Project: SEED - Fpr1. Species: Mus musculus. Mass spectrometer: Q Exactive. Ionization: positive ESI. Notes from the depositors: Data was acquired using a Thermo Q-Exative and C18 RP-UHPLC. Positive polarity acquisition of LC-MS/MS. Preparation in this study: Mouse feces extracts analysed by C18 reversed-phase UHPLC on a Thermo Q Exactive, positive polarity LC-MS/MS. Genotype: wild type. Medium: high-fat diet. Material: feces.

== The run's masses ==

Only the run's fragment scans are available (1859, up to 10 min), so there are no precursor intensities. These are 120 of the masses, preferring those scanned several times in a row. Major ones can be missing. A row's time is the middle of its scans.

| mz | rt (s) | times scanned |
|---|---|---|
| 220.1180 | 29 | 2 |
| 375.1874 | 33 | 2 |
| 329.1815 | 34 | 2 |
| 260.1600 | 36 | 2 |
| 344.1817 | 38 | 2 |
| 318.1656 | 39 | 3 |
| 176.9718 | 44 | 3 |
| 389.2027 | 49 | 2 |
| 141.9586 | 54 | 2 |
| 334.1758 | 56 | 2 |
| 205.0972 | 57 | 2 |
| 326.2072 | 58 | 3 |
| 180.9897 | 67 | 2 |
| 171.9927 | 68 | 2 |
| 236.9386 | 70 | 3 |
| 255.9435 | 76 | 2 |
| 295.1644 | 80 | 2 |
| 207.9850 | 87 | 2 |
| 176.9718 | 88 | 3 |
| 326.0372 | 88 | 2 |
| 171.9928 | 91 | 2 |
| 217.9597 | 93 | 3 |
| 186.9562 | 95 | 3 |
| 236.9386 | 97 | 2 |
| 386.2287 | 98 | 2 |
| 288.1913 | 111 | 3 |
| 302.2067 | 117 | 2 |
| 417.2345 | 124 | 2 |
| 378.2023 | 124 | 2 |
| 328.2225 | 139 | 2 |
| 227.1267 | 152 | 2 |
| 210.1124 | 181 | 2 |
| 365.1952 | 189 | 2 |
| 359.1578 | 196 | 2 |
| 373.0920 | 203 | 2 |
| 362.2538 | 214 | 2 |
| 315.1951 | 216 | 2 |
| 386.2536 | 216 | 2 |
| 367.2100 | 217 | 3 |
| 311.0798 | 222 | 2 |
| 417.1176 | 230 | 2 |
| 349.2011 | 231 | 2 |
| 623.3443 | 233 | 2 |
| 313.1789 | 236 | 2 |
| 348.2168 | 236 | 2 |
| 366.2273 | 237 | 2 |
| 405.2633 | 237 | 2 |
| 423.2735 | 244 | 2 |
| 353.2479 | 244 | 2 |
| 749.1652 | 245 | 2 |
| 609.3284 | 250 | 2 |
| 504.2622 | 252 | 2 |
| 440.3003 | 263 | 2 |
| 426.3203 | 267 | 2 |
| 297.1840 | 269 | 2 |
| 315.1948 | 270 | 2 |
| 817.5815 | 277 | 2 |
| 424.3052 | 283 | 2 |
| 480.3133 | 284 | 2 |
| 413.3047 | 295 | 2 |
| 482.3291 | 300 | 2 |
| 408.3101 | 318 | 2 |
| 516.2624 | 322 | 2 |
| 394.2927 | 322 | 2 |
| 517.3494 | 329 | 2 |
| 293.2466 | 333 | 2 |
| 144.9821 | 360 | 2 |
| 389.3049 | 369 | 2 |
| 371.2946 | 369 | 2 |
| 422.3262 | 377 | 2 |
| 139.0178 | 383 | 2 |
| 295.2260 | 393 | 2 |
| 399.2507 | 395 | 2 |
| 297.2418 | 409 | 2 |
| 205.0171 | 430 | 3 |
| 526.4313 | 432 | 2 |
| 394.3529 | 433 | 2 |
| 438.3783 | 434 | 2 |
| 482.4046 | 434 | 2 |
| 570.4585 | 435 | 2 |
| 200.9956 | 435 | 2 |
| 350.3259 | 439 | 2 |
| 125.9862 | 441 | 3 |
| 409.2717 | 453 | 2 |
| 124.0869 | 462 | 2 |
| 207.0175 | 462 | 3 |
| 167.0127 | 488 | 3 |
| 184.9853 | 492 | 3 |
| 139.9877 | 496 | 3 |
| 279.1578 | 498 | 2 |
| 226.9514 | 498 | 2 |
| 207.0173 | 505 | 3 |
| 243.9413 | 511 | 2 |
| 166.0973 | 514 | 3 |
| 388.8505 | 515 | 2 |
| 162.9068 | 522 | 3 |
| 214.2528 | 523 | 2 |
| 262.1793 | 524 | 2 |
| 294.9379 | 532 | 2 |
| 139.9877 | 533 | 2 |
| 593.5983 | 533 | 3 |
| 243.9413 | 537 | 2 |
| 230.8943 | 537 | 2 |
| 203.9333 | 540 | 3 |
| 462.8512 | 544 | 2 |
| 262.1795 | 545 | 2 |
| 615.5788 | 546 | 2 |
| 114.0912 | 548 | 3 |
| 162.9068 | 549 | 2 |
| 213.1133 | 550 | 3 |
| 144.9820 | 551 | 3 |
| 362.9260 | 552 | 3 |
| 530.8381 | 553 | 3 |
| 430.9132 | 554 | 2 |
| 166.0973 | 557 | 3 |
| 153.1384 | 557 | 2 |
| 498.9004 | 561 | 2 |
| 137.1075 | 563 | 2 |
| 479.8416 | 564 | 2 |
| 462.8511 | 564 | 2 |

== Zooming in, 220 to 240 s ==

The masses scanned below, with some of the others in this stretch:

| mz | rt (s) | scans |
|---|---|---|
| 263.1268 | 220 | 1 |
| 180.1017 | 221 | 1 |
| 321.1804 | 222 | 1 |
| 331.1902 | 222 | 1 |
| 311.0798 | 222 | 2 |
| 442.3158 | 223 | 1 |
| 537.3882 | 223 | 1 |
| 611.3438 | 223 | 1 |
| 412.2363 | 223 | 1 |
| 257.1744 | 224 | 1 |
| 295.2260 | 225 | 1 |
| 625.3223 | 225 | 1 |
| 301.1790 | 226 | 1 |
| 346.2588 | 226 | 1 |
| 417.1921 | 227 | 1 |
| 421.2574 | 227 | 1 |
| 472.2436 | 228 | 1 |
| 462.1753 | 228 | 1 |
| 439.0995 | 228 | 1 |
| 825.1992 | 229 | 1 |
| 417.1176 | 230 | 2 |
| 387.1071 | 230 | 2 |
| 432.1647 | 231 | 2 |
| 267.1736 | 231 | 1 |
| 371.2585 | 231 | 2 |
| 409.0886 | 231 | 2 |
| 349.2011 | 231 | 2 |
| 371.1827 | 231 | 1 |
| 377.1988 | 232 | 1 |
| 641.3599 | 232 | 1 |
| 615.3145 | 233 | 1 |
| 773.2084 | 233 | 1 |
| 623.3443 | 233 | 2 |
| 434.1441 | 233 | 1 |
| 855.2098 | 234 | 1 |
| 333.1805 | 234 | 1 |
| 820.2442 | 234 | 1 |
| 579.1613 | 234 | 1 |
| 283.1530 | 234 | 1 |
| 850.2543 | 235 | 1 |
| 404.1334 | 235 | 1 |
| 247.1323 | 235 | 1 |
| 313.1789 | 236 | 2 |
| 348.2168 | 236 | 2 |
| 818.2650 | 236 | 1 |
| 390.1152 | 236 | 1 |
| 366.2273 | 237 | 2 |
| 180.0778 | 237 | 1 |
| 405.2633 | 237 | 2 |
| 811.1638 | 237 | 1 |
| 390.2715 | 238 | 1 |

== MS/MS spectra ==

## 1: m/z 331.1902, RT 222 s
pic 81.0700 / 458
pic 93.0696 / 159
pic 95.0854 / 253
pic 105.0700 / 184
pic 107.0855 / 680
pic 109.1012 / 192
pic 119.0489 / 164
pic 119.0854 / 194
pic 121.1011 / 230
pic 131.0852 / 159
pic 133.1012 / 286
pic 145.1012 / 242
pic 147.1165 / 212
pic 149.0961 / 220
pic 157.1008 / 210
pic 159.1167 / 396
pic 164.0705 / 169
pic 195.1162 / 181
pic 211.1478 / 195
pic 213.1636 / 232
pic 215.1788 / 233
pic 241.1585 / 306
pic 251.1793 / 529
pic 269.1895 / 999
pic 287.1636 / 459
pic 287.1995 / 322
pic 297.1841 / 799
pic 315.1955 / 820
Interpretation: The ion is C20H27O4+. Estimated probability 1.00.
Assigned peaks: 81.0700 C6H9+; 93.0696 C7H9+; 95.0854 C7H11+; 105.0700 C8H9+; 107.0855 C8H11+; 109.1012 C8H13+; 119.0489 C8H7O+; 119.0854 C9H11+; 121.1011 C9H13+; 131.0852 C10H11+; 133.1012 C10H13+; 145.1012 C11H13+; 147.1165 C11H15+; 149.0961 C10H13O+; 157.1008 C12H13+; 159.1167 C12H15+; 195.1162 C15H15+; 211.1478 C16H19+; 213.1636 C16H21+; 215.1788 C16H23+; 241.1585 C17H21O+ loss of C3H6O3; 251.1793 C19H23+ loss of CH4O4; 269.1895 C19H25O+ loss of CH2O3; 287.1636 C18H23O3+ loss of C2H4O; 287.1995 C19H27O2+ loss of CO2

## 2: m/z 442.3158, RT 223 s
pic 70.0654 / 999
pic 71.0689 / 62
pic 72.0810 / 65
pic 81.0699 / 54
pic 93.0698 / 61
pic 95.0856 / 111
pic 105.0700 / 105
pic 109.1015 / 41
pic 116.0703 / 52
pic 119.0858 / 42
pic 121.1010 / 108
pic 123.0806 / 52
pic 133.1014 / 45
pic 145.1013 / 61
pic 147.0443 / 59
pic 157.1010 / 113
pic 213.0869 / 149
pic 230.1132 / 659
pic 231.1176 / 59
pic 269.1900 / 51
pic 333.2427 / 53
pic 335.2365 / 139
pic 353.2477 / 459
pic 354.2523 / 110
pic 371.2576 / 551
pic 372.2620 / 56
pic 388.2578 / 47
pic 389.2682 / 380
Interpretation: The ion is C24H44NO6+. Estimated probability 0.96. Likely class: Steroids and steroid derivatives.
Assigned peaks: 81.0699 C6H9+; 93.0698 C7H9+; 95.0856 C7H11+; 105.0700 C8H9+; 109.1015 C8H13+; 119.0858 C9H11+; 121.1010 C9H13+; 123.0806 C8H11O+; 133.1014 C10H13+; 145.1013 C11H13+; 147.0443 C9H7O2+; 157.1010 C12H13+; 333.2427 C21H33O3+; 353.2477 C24H33O2+; 371.2576 C24H35O3+; 389.2682 C24H37O4+ loss of 2 H2O + NH3

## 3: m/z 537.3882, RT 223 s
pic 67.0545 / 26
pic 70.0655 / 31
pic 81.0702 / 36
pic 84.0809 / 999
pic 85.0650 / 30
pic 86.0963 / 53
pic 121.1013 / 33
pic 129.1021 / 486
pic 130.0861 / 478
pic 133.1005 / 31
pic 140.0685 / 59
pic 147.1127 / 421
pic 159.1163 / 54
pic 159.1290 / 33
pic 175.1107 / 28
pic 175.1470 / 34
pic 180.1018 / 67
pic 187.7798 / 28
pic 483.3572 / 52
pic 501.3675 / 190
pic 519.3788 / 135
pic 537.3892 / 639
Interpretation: Likely formula C30H52N2O6 ([M+H]+, ion C30H53N2O6+). Estimated probability 0.96. Likely class: Steroids and steroid derivatives.
Assigned peaks: 84.0809 C5H10N+; 86.0963 C5H12N+; 129.1021 C6H13N2O+; 130.0861 C6H12NO2+; 147.1127 C6H15N2O2+; 159.1163 C12H15+; 180.1018 C10H14NO2+; 483.3572 C30H47N2O3+ loss of 3 H2O; 501.3675 C30H49N2O4+ loss of 2 H2O; 519.3788 C30H51N2O5+ loss of H2O; 537.3892 precursor
Candidates for C30H52N2O6 [M+H]+, with the chance of each: Lys-bMCA, CC(CCC(=O)NC(CCCCN)C(=O)O)C1CCC2C3C(O)C(O)C4CC(O)CCC4(C)C3CCC12C (in silico), p=7%; Lys-CA, CC(CCC(=O)NC(CCCCN)C(=O)O)C1CCC2C3C(O)CC4CC(O)CCC4(C)C3CC(O)C12C, p=5%; none of these, p=88%

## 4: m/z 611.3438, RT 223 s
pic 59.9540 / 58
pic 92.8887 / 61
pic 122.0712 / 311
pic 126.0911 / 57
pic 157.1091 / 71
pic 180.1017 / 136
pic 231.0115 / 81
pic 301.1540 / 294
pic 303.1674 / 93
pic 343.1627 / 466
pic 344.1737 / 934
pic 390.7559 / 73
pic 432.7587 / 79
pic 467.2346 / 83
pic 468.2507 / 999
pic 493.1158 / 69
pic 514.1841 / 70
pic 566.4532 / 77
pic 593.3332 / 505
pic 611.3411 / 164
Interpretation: Likely formula C33H46N4O7 ([M+H]+, ion C33H47N4O7+). Estimated probability 0.90. Likely class: Tetrapyrroles and derivatives.
Assigned peaks: 122.0712 C6H8N3+; 126.0911 C7H12NO+; 157.1091 C6H13N4O+; 180.1017 C10H14NO2+; 301.1540 C17H21N2O3+; 344.1737 C19H24N2O4+•; 467.2346 C30H31N2O3+; 593.3332 C33H45N4O6+ loss of H2O; 611.3411 precursor

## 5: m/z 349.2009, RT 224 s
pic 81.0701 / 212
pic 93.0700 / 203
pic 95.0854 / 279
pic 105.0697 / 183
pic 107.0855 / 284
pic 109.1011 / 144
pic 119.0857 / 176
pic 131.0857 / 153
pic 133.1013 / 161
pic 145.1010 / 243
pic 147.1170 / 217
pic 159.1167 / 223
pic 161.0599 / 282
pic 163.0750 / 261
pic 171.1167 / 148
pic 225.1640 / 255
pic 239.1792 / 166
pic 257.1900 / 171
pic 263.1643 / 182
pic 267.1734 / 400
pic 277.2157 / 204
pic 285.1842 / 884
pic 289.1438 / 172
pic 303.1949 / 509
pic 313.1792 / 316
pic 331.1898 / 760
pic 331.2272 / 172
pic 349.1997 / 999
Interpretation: The ion is C20H29O5+. Estimated probability 1.00.
Assigned peaks: 81.0701 C6H9+; 93.0700 C7H9+; 95.0854 C7H11+; 105.0697 C8H9+; 107.0855 C8H11+; 109.1011 C8H13+; 119.0857 C9H11+; 131.0857 C10H11+; 133.1013 C10H13+; 145.1010 C11H13+; 147.1170 C11H15+; 159.1167 C12H15+; 161.0599 C10H9O2+; 163.0750 C10H11O2+; 171.1167 C13H15+; 225.1640 C17H21+; 239.1792 C18H23+; 257.1900 C18H25O+ loss of C2H4O4; 263.1643 C16H23O3+ loss of C4H6O2; 267.1734 C19H23O+; 277.2157 C18H29O2+ loss of C2O3; 285.1842 C19H25O2+ loss of CH2O2 + H2O; 289.1438 C17H21O4+ loss of C3H8O; 303.1949 C19H27O3+ loss of CH2O2; 313.1792 C20H25O3+ loss of 2 H2O; 331.1898 C20H27O4+ loss of H2O; 349.1997 precursor

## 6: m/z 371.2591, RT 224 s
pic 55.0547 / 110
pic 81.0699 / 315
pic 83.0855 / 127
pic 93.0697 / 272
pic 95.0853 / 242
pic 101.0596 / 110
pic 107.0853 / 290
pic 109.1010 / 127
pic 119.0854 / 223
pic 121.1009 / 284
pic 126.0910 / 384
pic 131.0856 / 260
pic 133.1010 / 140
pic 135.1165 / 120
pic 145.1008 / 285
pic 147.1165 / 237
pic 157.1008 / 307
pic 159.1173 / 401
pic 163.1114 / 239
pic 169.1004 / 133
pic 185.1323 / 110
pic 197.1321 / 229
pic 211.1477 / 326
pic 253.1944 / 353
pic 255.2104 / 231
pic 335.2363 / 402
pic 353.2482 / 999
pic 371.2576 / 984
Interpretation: The ion is C24H35O3+. Estimated probability 1.00. Likely class: Steroids and steroid derivatives.
Assigned peaks: 55.0547 C4H7+; 81.0699 C6H9+; 83.0855 C6H11+; 93.0697 C7H9+; 95.0853 C7H11+; 101.0596 C5H9O2+; 107.0853 C8H11+; 109.1010 C8H13+; 119.0854 C9H11+; 121.1009 C9H13+; 131.0856 C10H11+; 133.1010 C10H13+; 135.1165 C10H15+; 145.1008 C11H13+; 147.1165 C11H15+; 157.1008 C12H13+; 159.1173 C12H15+; 163.1114 C11H15O+; 169.1004 C13H13+; 185.1323 C14H17+; 197.1321 C15H17+; 211.1477 C16H19+; 253.1944 C19H25+; 255.2104 C19H27+; 335.2363 C24H31O+ loss of 2 H2O; 353.2482 C24H33O2+ loss of H2O; 371.2576 precursor

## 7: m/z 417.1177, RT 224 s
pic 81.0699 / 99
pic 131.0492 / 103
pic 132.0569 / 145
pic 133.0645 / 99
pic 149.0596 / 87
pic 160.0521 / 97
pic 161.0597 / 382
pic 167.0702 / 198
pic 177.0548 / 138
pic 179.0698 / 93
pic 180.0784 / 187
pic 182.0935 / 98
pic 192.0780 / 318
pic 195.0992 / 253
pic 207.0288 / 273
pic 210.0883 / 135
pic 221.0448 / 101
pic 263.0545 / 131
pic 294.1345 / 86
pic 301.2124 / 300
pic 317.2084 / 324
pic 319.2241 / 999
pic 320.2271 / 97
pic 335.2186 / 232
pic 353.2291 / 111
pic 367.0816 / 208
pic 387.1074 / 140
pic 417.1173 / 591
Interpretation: The ion is C21H21O9+. Estimated probability 1.00.
Assigned peaks: 81.0699 C6H9+; 131.0492 C9H7O+; 132.0569 C9H8O+•; 133.0645 C9H9O+; 149.0596 C9H9O2+; 161.0597 C10H9O2+; 167.0702 C9H11O3+; 177.0548 C10H9O3+; 179.0698 C10H11O3+; 180.0784 C10H12O3+•; 192.0780 C11H12O3+•; 207.0288 C10H7O5+; 210.0883 C11H14O4+•; 221.0448 C11H9O5+; 263.0545 C13H11O6+; 367.0816 C20H15O7+; 387.1074 C20H19O8+ loss of CH2O; 417.1173 precursor

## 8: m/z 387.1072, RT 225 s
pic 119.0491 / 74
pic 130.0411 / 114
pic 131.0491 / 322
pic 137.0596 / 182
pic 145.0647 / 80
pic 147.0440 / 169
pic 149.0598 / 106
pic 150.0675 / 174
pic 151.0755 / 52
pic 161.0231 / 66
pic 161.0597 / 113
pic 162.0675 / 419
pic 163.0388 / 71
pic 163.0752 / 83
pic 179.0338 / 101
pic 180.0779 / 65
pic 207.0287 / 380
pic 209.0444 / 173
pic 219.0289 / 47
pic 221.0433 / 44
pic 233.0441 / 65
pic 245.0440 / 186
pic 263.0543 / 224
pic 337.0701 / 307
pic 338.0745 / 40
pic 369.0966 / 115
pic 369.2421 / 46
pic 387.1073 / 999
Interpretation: The ion is C20H19O8+. Estimated probability 1.00. Likely class: Coumarinolignans.
Assigned peaks: 119.0491 C8H7O+; 130.0411 C9H6O+•; 131.0491 C9H7O+; 137.0596 C8H9O2+; 145.0647 C10H9O+; 147.0440 C9H7O2+; 149.0598 C9H9O2+; 150.0675 C9H10O2+•; 151.0755 C9H11O2+; 161.0231 C9H5O3+; 161.0597 C10H9O2+; 162.0675 C10H10O2+•; 163.0388 C9H7O3+; 163.0752 C10H11O2+; 179.0338 C9H7O4+; 180.0779 C10H12O3+•; 207.0287 C10H7O5+; 209.0444 C10H9O5+; 219.0289 C11H7O5+; 233.0441 C12H9O5+; 245.0440 C13H9O5+; 263.0543 C13H11O6+; 337.0701 C19H13O6+; 369.0966 C20H17O7+ loss of H2O; 387.1073 precursor

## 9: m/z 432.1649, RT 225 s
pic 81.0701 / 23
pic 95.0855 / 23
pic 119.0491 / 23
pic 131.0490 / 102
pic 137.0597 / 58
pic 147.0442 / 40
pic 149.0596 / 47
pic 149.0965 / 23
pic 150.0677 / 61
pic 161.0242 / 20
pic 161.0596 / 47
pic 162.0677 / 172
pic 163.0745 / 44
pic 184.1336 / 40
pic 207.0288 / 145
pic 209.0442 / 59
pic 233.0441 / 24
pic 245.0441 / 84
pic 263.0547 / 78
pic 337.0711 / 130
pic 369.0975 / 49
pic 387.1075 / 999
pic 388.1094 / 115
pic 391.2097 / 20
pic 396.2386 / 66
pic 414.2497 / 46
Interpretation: Likely formula C22H22O8 ([M+NH4]+, ion C22H26NO8+). Estimated probability 0.95. Likely class: Coumarinolignans.
Assigned peaks: 131.0490 C9H7O+; 137.0597 C8H9O2+; 147.0442 C9H7O2+; 149.0596 C9H9O2+; 161.0596 C10H9O2+; 162.0677 C10H10O2+•; 163.0745 C10H11O2+; 184.1336 C10H18NO2+; 207.0288 C10H7O5+; 209.0442 C10H9O5+; 245.0441 C13H9O5+; 263.0547 C13H11O6+; 337.0711 C19H13O6+; 369.0975 C20H17O7+; 387.1075 C20H19O8+ loss of C2H7N
Candidates for C22H22O8 [M+NH4]+, with the chance of each: CCOc1ccc(C2Oc3c(c(OC)cc4ccc(=O)oc34)OC2CO)cc1OC, p=29%; CCOc1ccc(C2Oc3c(OC)cc4ccc(=O)oc4c3OC2CO)cc1OC (in silico), p=9%; none of these, p=62%

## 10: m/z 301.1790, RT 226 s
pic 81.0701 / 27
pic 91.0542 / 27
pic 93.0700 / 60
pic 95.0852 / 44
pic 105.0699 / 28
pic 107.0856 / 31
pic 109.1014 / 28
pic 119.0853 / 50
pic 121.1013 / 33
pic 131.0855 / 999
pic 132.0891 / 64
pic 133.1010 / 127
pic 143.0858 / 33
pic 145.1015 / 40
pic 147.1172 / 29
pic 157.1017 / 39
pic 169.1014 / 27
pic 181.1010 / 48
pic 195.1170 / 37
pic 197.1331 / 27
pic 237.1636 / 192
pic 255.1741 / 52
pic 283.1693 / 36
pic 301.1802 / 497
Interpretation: Tentative composition C19H25O3+. May be an in-source fragment. Estimated probability 0.81.
Assigned peaks: 93.0700 C7H9+; 95.0852 C7H11+; 119.0853 C9H11+; 131.0855 C10H11+; 133.1010 C10H13+; 181.1010 C14H13+; 237.1636 C18H21+ loss of CH2O2 + H2O; 255.1741 C18H23O+ loss of CH2O2; 301.1802 precursor

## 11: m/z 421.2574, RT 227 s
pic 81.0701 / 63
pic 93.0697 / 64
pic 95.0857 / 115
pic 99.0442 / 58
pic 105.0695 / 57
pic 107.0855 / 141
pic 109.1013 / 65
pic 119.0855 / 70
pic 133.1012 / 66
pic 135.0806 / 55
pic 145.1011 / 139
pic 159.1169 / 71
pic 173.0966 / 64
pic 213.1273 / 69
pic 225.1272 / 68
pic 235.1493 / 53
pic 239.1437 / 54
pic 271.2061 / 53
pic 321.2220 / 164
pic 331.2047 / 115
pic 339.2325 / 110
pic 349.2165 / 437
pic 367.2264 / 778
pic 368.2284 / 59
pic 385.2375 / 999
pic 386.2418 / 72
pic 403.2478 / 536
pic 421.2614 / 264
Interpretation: Likely formula C24H36O6 ([M+H]+, ion C24H37O6+). Estimated probability 0.90. Likely class: Steroids and steroid derivatives.
Assigned peaks: 81.0701 C6H9+; 93.0697 C7H9+; 95.0857 C7H11+; 99.0442 C5H7O2+; 105.0695 C8H9+; 107.0855 C8H11+; 109.1013 C8H13+; 119.0855 C9H11+; 133.1012 C10H13+; 135.0806 C9H11O+; 145.1011 C11H13+; 159.1169 C12H15+; 173.0966 C12H13O+; 213.1273 C15H17O+; 225.1272 C16H17O+; 271.2061 C19H27O+; 321.2220 C23H29O+; 331.2047 C24H27O+; 339.2325 C23H31O2+; 349.2165 C24H29O2+; 367.2264 C24H31O3+ loss of 3 H2O; 385.2375 C24H33O4+ loss of 2 H2O; 403.2478 C24H35O5+ loss of H2O; 421.2614 precursor

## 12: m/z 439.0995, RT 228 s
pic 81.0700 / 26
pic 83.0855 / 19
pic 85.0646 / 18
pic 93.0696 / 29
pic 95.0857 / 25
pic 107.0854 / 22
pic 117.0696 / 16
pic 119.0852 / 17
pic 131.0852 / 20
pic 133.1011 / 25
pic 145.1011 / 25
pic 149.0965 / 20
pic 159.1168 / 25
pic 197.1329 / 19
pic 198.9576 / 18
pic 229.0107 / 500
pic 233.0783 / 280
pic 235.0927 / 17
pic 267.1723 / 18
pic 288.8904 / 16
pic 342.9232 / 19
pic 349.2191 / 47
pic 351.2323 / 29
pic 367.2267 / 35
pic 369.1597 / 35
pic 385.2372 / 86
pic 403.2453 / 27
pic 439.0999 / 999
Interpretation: Tentatively Cleomiscosin C, COc1cc(C2Oc3c(OC)cc4ccc(=O)oc4c3OC2CO)cc(OC)c1O or a related isomer (C21H20O9, [M+Na]+). Estimated probability 0.52.
Assigned peaks: 81.0700 C6H9+; 93.0696 C7H9+; 95.0857 C7H11+; 107.0854 C8H11+; 131.0852 C10H11+; 133.1011 C10H13+; 145.1011 C11H13+; 159.1168 C12H15+; 229.0107 C10H6NaO5+; 233.0783 C11H14NaO4+; 439.0999 precursor
Candidates for C21H20O9 [M+Na]+, with the chance of each: Cleomiscosin C, COc1cc(C2Oc3c(OC)cc4ccc(=O)oc4c3OC2CO)cc(OC)c1O, p=22%; Aleuritin, COc1cc(C2Oc3c(OC)cc4oc(=O)ccc4c3OC2CO)cc(OC)c1O, p=11%; Clemiscosin D, COc1cc(C2Oc3c(c(OC)cc4ccc(=O)oc34)OC2CO)cc(OC)c1O, p=8%; none of these, p=59%

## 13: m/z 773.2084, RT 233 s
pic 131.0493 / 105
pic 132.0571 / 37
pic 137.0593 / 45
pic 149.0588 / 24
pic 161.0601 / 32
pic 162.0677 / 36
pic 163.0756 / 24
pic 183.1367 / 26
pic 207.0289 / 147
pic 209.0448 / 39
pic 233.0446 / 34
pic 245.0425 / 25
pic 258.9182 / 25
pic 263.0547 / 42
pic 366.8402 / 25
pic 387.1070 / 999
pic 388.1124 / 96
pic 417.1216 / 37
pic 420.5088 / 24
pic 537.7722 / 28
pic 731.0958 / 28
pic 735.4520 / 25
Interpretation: Tentatively Cleomiscosin A, COc1cc(C2Oc3c(OC)cc4ccc(=O)oc4c3OC2CO)ccc1O or a related isomer (C20H18O8, [2M+H]+). This ion alone may not settle the call. Estimated probability 0.60.
Assigned peaks: 131.0493 C9H7O+; 137.0593 C8H9O2+; 207.0289 C10H7O5+; 263.0547 C13H11O6+; 387.1070 C20H19O8+

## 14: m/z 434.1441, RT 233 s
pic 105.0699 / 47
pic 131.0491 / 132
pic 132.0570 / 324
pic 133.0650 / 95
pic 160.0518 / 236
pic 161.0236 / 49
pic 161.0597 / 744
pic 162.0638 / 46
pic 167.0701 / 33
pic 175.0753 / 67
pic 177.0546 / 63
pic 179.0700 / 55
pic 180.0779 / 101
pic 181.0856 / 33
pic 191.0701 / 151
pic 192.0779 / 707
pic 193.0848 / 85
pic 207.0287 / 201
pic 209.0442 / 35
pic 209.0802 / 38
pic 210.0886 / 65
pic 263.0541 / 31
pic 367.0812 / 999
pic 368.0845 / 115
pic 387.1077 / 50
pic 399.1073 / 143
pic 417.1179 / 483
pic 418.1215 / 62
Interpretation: Tentatively Cleomiscosin C, COc1cc(C2Oc3c(OC)cc4ccc(=O)oc4c3OC2CO)cc(OC)c1O or a related isomer (C21H20O9, [M+NH4]+). Estimated probability 0.52. Likely class: Coumarinolignans.
Assigned peaks: 105.0699 C8H9+; 131.0491 C9H7O+; 132.0570 C9H8O+•; 133.0650 C9H9O+; 160.0518 C10H8O2+•; 161.0236 C9H5O3+; 161.0597 C10H9O2+; 175.0753 C11H11O2+; 177.0546 C10H9O3+; 179.0700 C10H11O3+; 180.0779 C10H12O3+•; 191.0701 C11H11O3+; 192.0779 C11H12O3+•; 207.0287 C10H7O5+; 367.0812 C20H15O7+; 387.1077 C20H19O8+ loss of CH5NO; 399.1073 C21H19O8+ loss of H2O + NH3; 417.1179 C21H21O9+ loss of NH3
Candidates for C21H20O9 [M+NH4]+, with the chance of each: Cleomiscosin C, COc1cc(C2Oc3c(OC)cc4ccc(=O)oc4c3OC2CO)cc(OC)c1O, p=12%; none of these, p=88%

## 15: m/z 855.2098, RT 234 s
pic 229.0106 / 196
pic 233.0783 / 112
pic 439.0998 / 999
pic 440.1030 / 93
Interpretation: Comes out with scan 14, and together they fit one molecule, C21H20O9, as [M+NH4]+ there and [2M+Na]+ here. The ion is then C42H40NaO18+.
Assigned peaks: 229.0106 C10H6NaO5+; 233.0783 C11H14NaO4+; 439.0998 C21H20NaO9+

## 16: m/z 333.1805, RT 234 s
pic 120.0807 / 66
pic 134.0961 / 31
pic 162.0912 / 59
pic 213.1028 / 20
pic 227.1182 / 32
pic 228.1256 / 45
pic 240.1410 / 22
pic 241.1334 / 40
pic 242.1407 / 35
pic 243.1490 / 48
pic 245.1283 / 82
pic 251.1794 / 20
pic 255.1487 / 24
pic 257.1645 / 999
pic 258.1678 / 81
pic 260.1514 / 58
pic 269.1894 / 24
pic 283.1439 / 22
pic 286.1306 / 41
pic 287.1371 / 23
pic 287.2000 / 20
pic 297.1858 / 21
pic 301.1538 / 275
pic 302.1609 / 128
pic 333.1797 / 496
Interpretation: Likely formula C18H24N2O4 ([M+H]+, ion C18H25N2O4+). Estimated probability 0.98.
Assigned peaks: 120.0807 C8H10N+; 162.0912 C10H12NO+; 241.1334 C15H17N2O+ loss of C3H8O3; 243.1490 C15H19N2O+ loss of C3H6O3; 245.1283 C14H17N2O2+ loss of C4H8O2; 257.1645 C16H21N2O+ loss of C2H4O3; 301.1538 C17H21N2O3+ loss of CH4O; 333.1797 precursor

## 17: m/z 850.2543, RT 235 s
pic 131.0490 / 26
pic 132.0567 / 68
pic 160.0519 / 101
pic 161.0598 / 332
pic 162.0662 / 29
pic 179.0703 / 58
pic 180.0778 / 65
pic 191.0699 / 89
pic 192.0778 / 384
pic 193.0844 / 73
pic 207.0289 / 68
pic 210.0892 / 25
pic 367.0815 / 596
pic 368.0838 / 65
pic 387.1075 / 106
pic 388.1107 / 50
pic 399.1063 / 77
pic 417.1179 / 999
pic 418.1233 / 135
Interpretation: Elutes with scan 14, and together they fit one molecule, C21H20O9, as [M+NH4]+ there and [2M+NH4]+ here. Tentatively Cleomiscosin C, COc1cc(C2Oc3c(OC)cc4ccc(=O)oc4c3OC2CO)cc(OC)c1O or a related isomer (C21H20O9, [2M+NH4]+). Estimated probability 0.52. Likely class: Coumarinolignans. This ion alone may not settle the call.
Assigned peaks: 160.0519 C10H8O2+•; 161.0598 C10H9O2+; 179.0703 C10H11O3+; 191.0699 C11H11O3+; 192.0778 C11H12O3+•; 207.0289 C10H7O5+; 367.0815 C20H15O7+; 387.1075 C20H19O8+; 399.1063 C21H19O8+; 417.1179 C21H21O9+

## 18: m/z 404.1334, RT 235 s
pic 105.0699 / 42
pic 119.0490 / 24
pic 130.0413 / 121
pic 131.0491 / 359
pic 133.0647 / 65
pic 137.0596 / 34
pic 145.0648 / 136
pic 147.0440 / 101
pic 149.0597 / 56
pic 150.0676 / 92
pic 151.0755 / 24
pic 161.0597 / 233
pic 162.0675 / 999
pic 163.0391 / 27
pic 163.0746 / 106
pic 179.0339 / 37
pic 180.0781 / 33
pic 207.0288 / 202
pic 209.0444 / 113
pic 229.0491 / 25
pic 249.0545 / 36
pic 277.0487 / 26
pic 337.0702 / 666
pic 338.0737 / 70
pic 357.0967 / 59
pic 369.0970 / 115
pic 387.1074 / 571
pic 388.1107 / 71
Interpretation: Comes out with scan 13, and together they fit one molecule, C20H18O8, as [2M+H]+ there and [M+NH4]+ here. Cleomiscosin A, COc1cc(C2Oc3c(OC)cc4ccc(=O)oc4c3OC2CO)ccc1O or a close isomer (C20H18O8, [M+NH4]+). Estimated probability 0.92. Likely class: Coumarinolignans.
Assigned peaks: 105.0699 C8H9+; 130.0413 C9H6O+•; 131.0491 C9H7O+; 133.0647 C9H9O+; 145.0648 C10H9O+; 147.0440 C9H7O2+; 149.0597 C9H9O2+; 161.0597 C10H9O2+; 162.0675 C10H10O2+•; 163.0746 C10H11O2+; 207.0288 C10H7O5+; 209.0444 C10H9O5+; 337.0702 C19H13O6+; 357.0967 C19H17O7+ loss of CH5NO; 369.0970 C20H17O7+ loss of H2O + NH3; 387.1074 C20H19O8+ loss of NH3
Candidates for C20H18O8 [M+NH4]+, with the chance of each: Cleomiscosin A, COc1cc(C2Oc3c(OC)cc4ccc(=O)oc4c3OC2CO)ccc1O, p=37%; Cleomiscosin B, COc1cc(C2Oc3c(c(OC)cc4ccc(=O)oc34)OC2CO)ccc1O, p=19%; COc1ccc(C2Oc3c(OC)cc4ccc(=O)oc4c3OC2CO)cc1O, p=5%; none of these, p=39%

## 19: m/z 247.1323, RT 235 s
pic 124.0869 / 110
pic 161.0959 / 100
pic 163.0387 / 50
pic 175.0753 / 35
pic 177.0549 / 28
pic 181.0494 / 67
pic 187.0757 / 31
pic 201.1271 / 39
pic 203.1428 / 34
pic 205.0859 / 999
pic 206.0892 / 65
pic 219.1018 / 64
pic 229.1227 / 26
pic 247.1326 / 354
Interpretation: The ion is C15H19O3+. Estimated probability 1.00.
Assigned peaks: 161.0959 C11H13O+ loss of C4H6O2; 163.0387 C9H7O3+ loss of C6H12; 205.0859 C12H13O3+ loss of C3H6; 219.1018 C13H15O3+ loss of C2H4; 247.1326 precursor

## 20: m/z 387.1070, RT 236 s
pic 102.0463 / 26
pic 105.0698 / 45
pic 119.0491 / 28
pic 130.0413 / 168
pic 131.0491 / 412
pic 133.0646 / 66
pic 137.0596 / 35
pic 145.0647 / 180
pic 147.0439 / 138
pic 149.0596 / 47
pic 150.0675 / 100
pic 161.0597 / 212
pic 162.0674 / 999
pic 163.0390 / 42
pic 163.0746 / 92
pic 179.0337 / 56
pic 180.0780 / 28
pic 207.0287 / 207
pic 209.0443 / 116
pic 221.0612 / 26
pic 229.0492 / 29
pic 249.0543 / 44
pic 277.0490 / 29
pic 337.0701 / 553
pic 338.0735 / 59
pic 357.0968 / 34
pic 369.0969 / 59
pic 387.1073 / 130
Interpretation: Elutes with scan 18, and together they fit one molecule, C20H18O8, as [M+NH4]+ there and [M+H]+ here. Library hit: Cleomiscosin A; C20H18O8; [M+H]+; COc1cc(C2Oc3c(OC)cc4ccc(=O)oc4c3OC2CO)ccc1O. (Lignans, neolignans and related compounds / Coumarinolignans).
Assigned peaks: 105.0698 C8H9+; 119.0491 C8H7O+; 130.0413 C9H6O+•; 131.0491 C9H7O+; 133.0646 C9H9O+; 137.0596 C8H9O2+; 145.0647 C10H9O+; 147.0439 C9H7O2+; 149.0596 C9H9O2+; 161.0597 C10H9O2+; 162.0674 C10H10O2+•; 163.0390 C9H7O3+; 163.0746 C10H11O2+; 179.0337 C9H7O4+; 207.0287 C10H7O5+; 209.0443 C10H9O5+; 229.0492 C13H9O4+; 249.0543 C16H9O3+; 277.0490 C17H9O4+; 337.0701 C19H13O6+; 357.0968 C19H17O7+ loss of CH2O; 369.0969 C20H17O7+ loss of H2O; 387.1073 precursor

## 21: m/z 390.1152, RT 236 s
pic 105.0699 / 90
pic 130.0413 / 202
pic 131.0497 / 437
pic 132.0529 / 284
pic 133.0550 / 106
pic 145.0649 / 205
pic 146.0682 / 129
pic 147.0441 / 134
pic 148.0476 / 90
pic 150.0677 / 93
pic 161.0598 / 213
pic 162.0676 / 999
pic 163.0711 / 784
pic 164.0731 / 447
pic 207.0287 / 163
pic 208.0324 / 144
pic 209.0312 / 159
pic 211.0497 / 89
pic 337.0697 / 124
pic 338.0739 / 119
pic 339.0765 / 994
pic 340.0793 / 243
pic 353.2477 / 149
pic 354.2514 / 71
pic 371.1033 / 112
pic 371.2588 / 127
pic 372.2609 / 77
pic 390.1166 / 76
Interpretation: Small ions: 105.0699 C8H9+.

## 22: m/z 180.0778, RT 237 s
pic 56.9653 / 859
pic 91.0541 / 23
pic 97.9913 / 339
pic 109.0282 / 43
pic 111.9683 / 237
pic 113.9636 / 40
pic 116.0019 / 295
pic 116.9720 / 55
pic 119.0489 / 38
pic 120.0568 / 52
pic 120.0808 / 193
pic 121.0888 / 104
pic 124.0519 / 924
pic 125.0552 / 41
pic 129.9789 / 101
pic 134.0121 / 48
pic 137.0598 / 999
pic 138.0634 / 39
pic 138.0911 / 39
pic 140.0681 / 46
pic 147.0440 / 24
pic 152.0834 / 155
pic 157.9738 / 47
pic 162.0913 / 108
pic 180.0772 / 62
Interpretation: Mass differences fit CO to 152.0834.

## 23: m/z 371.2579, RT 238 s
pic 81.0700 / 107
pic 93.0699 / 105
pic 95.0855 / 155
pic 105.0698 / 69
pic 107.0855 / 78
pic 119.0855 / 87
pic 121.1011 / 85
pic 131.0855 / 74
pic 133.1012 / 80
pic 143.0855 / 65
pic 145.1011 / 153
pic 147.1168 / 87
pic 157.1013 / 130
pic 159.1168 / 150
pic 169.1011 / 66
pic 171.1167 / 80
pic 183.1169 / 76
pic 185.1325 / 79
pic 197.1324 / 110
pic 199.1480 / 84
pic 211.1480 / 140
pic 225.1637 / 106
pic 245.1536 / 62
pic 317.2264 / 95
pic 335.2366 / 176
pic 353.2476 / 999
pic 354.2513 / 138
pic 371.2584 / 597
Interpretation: The ion is C24H35O3+. Estimated probability 1.00. Likely class: Steroids and steroid derivatives.
Assigned peaks: 81.0700 C6H9+; 93.0699 C7H9+; 95.0855 C7H11+; 105.0698 C8H9+; 107.0855 C8H11+; 119.0855 C9H11+; 121.1011 C9H13+; 131.0855 C10H11+; 133.1012 C10H13+; 143.0855 C11H11+; 145.1011 C11H13+; 147.1168 C11H15+; 157.1013 C12H13+; 159.1168 C12H15+; 169.1011 C13H13+; 171.1167 C13H15+; 183.1169 C14H15+; 185.1325 C14H17+; 197.1324 C15H17+; 199.1480 C15H19+; 211.1480 C16H19+; 225.1637 C17H21+; 245.1536 C16H21O2+; 317.2264 C24H29+ loss of 3 H2O; 335.2366 C24H31O+ loss of 2 H2O; 353.2476 C24H33O2+ loss of H2O; 371.2584 precursor

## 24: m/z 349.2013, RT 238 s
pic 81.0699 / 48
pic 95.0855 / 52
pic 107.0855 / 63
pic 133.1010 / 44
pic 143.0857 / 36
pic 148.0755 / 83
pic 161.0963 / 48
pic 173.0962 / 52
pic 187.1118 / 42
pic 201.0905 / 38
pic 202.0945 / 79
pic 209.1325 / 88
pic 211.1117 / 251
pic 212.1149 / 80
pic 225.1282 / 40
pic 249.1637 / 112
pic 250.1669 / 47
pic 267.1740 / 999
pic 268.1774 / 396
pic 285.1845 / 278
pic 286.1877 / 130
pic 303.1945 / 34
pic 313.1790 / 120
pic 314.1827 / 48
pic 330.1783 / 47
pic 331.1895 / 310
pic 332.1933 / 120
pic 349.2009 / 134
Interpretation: Likely formula C20H28O5 ([M+H]+, ion C20H29O5+). Estimated probability 0.96. Likely class: Prenol lipids.
Assigned peaks: 81.0699 C6H9+; 95.0855 C7H11+; 107.0855 C8H11+; 133.1010 C10H13+; 161.0963 C11H13O+; 173.0962 C12H13O+; 187.1118 C13H15O+; 249.1637 C19H21+; 267.1740 C19H23O+; 285.1845 C19H25O2+ loss of CH2O2 + H2O; 313.1790 C20H25O3+ loss of 2 H2O; 331.1895 C20H27O4+ loss of H2O; 349.2009 precursor

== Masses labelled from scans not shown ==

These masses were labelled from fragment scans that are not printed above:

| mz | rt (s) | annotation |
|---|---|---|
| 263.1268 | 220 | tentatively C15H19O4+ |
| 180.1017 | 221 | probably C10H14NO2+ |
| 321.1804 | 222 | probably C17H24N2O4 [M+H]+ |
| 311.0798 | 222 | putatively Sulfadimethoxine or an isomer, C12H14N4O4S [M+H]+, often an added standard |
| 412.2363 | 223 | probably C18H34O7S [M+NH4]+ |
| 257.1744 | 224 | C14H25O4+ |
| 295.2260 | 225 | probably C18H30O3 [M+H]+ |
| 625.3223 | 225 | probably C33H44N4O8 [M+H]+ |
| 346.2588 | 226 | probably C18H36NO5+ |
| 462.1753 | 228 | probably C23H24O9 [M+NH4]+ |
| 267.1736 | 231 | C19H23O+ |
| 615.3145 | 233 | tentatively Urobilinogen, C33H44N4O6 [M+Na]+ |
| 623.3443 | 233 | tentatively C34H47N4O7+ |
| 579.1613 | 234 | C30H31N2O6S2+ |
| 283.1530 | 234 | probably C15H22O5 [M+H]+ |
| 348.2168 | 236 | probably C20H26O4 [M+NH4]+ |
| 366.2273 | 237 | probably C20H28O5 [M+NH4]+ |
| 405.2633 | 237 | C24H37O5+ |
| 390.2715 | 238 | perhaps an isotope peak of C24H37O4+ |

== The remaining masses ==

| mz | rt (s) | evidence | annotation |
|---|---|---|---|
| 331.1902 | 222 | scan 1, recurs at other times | C20H27O4+ (perhaps background, or a peak's tail) |
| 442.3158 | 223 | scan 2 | C24H44NO6+ |
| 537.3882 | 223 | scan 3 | probably C30H52N2O6 [M+H]+ |
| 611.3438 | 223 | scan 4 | probably C33H46N4O7 [M+H]+ |
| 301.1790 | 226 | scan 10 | tentatively C19H25O3+ |
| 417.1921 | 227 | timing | probably [M+Na]+ of the molecule that gives 412.2363 (C18H34O7S) |
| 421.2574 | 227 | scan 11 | probably C24H36O6 [M+H]+ |
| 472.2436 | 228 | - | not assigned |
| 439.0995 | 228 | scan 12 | tentatively Cleomiscosin C or an isomer, C21H20O9 [M+Na]+ |
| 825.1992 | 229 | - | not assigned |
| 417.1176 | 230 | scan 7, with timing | probably [M+H]+ of the molecule that gives 434.1441 (tentatively Cleomiscosin C or an isomer) |
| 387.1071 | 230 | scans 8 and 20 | putatively Cleomiscosin A, C20H18O8 [M+H]+ |
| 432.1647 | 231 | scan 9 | probably C22H22O8 [M+NH4]+ |
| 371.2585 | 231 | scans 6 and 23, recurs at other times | C24H35O3+ (perhaps background, or a peak's tail) |
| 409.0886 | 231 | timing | probably [M+Na]+ of the molecule that gives 387.1071 (putatively Cleomiscosin A) |
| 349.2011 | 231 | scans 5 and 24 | probably C20H28O5 [M+H]+ |
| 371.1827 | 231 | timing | probably [M+Na]+ of the molecule that gives 349.2011 (C20H28O5) |
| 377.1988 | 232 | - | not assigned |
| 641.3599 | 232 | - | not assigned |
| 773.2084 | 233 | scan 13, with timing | probably [2M+H]+ of the molecule that gives 387.1071 (putatively Cleomiscosin A) |
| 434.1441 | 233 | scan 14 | tentatively Cleomiscosin C or an isomer, C21H20O9 [M+NH4]+ |
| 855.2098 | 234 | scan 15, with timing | probably [2M+Na]+ of the molecule that gives 434.1441 (tentatively Cleomiscosin C or an isomer) |
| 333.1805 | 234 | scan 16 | probably C18H24N2O4 [M+H]+ |
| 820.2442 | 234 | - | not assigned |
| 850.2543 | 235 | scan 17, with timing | probably [2M+NH4]+ of the molecule that gives 434.1441 (tentatively Cleomiscosin C or an isomer) |
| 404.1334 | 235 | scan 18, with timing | probably [M+NH4]+ of the molecule that gives 387.1071 (putatively Cleomiscosin A) |
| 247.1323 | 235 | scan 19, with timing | probably [M+H-2H2O]+ of the molecule that gives 283.1530 (C15H22O5) |
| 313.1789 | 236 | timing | probably [M+H-2H2O]+ of the molecule that gives 349.2011 (C20H28O5) |
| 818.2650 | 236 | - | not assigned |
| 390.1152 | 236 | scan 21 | not assigned |
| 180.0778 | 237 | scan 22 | not assigned |
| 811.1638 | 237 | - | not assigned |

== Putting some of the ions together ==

- At 223 s, 2 masses probably come from one molecule, C18H34O7S: 412.2363 [M+NH4]+ and 417.1921 [M+Na]+.
- At 230 s, 4 masses probably come from one molecule, putatively Cleomiscosin A (C20H18O8): 387.1071 [M+H]+, 409.0886 [M+Na]+, 404.1334 [M+NH4]+ and 773.2084 [2M+H]+.
- At 231 s, 3 masses probably come from one molecule, C20H28O5: 349.2011 [M+H]+, 371.1827 [M+Na]+ and 313.1789 [M+H-2H2O]+.
- At 233 s, 4 masses probably come from one molecule, tentatively Cleomiscosin C or an isomer (C21H20O9): 434.1441 [M+NH4]+, 417.1176 [M+H]+, 855.2098 [2M+Na]+ and 850.2543 [2M+NH4]+.
- At 234 s, 2 masses probably come from one molecule, C15H22O5: 283.1530 [M+H]+ and 247.1323 [M+H-2H2O]+.